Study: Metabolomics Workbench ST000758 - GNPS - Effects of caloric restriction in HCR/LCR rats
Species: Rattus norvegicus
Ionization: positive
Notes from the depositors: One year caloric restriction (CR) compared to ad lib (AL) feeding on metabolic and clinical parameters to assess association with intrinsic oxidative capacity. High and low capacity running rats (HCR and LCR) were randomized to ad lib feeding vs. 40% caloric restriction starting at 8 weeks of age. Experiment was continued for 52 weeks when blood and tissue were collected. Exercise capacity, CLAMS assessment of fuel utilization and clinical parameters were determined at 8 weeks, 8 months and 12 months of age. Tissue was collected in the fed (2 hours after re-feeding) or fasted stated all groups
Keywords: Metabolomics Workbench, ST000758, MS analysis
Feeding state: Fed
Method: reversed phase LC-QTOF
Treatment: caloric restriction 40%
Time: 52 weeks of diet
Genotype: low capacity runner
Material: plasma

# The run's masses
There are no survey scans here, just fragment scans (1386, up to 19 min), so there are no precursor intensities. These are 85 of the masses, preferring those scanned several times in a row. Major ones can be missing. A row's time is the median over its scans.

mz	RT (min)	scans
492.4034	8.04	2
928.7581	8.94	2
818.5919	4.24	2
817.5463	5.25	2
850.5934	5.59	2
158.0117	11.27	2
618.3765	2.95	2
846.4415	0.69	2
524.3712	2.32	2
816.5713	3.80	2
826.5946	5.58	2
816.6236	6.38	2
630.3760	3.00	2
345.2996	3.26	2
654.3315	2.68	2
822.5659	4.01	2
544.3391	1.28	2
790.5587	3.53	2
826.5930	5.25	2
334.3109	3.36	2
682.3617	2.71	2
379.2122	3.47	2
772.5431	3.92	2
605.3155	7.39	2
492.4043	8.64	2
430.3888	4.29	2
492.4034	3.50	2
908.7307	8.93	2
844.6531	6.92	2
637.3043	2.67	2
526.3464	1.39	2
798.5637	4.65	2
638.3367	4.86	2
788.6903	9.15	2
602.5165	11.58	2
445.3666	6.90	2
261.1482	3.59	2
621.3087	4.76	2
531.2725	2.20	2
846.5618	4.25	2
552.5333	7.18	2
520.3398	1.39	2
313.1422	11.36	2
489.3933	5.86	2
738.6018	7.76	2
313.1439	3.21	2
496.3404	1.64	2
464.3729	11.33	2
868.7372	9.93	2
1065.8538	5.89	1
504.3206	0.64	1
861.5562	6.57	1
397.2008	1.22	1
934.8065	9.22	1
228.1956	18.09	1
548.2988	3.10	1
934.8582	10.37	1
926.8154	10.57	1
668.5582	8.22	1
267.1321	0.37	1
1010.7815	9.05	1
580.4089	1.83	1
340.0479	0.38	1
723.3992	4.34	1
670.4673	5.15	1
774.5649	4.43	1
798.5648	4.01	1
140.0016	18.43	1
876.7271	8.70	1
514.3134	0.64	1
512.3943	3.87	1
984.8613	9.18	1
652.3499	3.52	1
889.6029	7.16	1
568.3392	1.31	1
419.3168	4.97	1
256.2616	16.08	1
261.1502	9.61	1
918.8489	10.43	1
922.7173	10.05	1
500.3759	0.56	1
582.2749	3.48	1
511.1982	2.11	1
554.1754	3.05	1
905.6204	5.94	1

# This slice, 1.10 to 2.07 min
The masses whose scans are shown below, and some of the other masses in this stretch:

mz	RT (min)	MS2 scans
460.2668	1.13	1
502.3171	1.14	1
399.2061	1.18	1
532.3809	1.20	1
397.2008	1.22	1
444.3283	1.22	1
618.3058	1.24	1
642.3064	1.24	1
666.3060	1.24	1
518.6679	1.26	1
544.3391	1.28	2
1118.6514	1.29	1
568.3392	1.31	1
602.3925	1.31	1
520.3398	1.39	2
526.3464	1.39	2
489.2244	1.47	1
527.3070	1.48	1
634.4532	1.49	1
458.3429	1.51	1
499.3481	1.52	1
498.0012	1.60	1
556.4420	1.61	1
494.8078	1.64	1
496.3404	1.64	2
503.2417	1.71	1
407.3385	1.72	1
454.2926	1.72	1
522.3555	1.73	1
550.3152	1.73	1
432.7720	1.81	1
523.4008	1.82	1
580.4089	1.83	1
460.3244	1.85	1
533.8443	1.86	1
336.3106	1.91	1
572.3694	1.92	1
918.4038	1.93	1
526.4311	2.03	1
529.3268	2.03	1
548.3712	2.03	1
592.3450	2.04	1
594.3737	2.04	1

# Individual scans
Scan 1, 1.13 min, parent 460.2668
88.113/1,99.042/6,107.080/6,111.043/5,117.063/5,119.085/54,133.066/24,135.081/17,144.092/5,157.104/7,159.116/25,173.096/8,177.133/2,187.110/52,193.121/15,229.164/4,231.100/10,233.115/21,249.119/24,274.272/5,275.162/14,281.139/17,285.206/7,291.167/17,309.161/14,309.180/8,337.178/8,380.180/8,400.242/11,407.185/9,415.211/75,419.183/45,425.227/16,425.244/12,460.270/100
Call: Ion formula probably C26H38NO6+. A better scan would help confirm this.

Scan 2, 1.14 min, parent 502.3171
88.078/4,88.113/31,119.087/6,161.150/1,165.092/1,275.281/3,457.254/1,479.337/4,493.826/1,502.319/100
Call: By mass alone: 119.087 C9H11+, 88.113 C5H14N+.

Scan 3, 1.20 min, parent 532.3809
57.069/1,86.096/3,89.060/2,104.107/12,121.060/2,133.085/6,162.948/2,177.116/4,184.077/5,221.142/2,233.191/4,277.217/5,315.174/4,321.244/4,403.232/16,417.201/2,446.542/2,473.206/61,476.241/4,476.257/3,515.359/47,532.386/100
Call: Ion formula C28H54NO8+; adduct and structure open. Likely class: Benzene and substituted derivatives.
Fragment ions:
184.077 = C12H10NO+
233.191 = C16H25O+
277.217 = C18H29O2+
403.232 = C20H35O8+
515.359 = C28H51O8+
532.386 = precursor

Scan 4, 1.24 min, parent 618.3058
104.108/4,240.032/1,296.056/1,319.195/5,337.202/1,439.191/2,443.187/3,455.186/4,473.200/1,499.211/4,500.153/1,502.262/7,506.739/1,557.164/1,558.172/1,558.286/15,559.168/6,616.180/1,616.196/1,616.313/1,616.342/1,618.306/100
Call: Mass differences fit C2H4O2 to 558.286. By mass alone: 104.108 C5H14NO+. Commonly read as 104.108 (choline), though other structures fit.

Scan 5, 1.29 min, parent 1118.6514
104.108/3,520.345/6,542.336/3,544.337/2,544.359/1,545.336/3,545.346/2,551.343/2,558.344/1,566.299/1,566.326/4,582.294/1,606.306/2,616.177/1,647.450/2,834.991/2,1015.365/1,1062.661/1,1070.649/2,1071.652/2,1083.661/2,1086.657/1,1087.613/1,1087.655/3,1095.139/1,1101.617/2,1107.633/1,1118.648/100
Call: Mass differences fit CH5N to 1087.613, CH4S to 1070.649. By mass alone: 104.108 C5H14NO+. Commonly read as 104.108 (choline), though other structures fit.

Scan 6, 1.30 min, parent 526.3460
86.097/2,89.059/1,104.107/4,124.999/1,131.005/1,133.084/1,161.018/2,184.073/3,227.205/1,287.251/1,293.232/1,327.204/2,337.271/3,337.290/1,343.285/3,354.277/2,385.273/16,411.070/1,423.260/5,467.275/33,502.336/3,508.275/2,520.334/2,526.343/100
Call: Mass differences fit C3H9N to 467.275. By mass alone: 104.107 C5H14NO+, 86.097 C5H12N+.

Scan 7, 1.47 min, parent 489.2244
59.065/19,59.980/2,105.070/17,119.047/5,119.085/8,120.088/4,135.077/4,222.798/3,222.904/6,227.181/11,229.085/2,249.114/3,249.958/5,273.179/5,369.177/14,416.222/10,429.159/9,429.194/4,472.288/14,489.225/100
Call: By mass alone: 119.085 C9H11+, 105.070 C8H9+.

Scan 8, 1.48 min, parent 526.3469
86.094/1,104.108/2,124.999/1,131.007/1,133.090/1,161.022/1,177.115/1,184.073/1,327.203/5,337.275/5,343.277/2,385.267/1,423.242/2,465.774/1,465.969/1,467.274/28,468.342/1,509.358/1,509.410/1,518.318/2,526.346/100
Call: Mass differences fit C3H9N to 467.274. By mass alone: 104.108 C5H14NO+.

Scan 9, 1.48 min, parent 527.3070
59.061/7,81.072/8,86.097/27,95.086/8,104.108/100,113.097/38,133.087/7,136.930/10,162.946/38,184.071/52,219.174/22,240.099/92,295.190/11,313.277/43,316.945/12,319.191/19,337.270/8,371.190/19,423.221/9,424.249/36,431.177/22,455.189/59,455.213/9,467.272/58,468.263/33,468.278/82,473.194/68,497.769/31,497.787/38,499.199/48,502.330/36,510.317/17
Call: By mass alone: 133.087 C6H13O3+, 95.086 C7H11+, 86.097 C5H12N+, 59.061 C2H7N2+.

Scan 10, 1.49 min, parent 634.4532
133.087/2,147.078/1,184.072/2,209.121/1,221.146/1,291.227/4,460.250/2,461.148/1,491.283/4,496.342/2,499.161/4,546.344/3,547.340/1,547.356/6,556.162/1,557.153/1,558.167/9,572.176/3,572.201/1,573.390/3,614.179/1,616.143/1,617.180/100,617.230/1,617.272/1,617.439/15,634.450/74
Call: Ion formula C33H64NO10+; adduct and structure open. A better scan would help confirm this. Much of the strong signal is not assigned to this ion.

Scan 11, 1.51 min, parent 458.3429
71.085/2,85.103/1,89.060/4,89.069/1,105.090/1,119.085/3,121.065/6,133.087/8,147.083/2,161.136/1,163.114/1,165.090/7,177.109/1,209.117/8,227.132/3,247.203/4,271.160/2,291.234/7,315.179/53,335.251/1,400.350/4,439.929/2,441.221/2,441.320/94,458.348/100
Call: Mass differences fit NH3 to 441.320. By mass alone: 133.087 C6H13O3+.

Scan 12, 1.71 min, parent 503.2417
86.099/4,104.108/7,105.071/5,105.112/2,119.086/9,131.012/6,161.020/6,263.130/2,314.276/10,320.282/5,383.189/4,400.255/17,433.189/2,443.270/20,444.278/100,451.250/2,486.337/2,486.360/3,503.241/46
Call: By mass alone: 119.086 C9H11+, 104.108 C5H14NO+.

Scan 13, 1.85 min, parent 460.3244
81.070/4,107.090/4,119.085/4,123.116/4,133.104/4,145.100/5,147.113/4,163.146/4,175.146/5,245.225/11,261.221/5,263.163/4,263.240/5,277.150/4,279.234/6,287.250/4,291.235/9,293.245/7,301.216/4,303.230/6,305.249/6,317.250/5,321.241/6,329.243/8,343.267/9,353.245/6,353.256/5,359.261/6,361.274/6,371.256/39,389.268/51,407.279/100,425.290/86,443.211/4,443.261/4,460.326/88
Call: Ion formula probably C24H46NO7+. A better scan would help confirm this.
Fragment ions:
81.070 = C6H9+
279.234 = C18H31O2+
317.250 = C21H33O2+
353.256 = C17H37O7+
359.261 = C23H35O3+
361.274 = C23H37O3+
389.268 = C24H37O4+
407.279 = C24H39O5+
425.290 = C24H41O6+
460.326 = precursor

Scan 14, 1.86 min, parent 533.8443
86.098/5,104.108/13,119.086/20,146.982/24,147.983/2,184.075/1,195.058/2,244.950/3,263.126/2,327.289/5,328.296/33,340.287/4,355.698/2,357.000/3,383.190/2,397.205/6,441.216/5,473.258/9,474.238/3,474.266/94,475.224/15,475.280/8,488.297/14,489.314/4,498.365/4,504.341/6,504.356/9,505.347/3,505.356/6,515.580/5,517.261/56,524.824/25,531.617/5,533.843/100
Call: By mass alone: 119.086 C9H11+, 104.108 C5H14NO+.

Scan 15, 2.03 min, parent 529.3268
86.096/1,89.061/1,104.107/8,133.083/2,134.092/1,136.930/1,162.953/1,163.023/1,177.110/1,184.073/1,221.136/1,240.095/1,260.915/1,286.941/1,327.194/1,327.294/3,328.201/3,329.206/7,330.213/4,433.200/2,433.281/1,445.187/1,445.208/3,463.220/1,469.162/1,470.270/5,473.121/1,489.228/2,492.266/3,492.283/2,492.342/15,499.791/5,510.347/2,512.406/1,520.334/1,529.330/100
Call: By mass alone: 104.107 C5H14NO+, 86.096 C5H12N+. Commonly read as 104.107 (choline), though other structures fit.

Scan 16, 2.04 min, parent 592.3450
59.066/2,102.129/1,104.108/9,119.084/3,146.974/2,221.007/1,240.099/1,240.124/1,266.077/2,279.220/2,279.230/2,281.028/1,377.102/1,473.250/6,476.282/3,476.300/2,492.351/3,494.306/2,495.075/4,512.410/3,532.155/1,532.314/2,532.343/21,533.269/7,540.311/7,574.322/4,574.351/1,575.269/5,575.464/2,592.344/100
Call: By mass alone: 104.108 C5H14NO+, 102.129 C6H16N+. Commonly read as 104.108 (choline), though other structures fit.

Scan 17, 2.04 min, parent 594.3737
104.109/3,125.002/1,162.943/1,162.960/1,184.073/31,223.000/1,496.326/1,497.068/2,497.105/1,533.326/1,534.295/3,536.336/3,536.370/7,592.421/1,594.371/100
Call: Ranked ion formulas (unconfirmed): C29H57NO9P+ 0.16.

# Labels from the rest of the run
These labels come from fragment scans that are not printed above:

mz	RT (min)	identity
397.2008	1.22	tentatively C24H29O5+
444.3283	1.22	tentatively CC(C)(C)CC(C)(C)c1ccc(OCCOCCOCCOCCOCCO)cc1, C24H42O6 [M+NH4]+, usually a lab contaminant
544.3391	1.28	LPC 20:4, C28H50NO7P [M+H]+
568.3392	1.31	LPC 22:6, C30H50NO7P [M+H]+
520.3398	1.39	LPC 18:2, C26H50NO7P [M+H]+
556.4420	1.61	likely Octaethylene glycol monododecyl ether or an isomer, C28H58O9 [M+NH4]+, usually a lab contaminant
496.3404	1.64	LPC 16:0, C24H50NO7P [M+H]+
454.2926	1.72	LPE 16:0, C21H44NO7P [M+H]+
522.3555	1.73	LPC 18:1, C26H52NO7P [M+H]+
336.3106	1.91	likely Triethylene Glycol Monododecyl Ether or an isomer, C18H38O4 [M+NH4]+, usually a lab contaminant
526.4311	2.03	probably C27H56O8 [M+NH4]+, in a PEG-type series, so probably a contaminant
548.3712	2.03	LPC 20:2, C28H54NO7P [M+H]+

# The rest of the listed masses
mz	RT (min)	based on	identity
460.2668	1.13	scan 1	tentatively C26H38NO6+
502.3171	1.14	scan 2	unassigned
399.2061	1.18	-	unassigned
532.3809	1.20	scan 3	C28H54NO8+
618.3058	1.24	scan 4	unassigned
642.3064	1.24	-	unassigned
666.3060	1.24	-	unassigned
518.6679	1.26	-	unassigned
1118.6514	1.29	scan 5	unassigned
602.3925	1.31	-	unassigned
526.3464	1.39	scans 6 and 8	unassigned
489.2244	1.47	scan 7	unassigned
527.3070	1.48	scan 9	unassigned
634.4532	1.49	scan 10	probably C33H64NO10+ (the spectrum may be mixed)
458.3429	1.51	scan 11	unassigned
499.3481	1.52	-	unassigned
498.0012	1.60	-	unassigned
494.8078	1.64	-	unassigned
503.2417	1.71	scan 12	unassigned
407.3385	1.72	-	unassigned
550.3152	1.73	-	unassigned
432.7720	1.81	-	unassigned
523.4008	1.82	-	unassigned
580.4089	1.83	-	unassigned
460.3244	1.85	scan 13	tentatively C24H46NO7+
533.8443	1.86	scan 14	unassigned
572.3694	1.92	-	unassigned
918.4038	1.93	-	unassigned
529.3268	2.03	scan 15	unassigned
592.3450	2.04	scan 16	unassigned
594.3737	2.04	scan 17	unassigned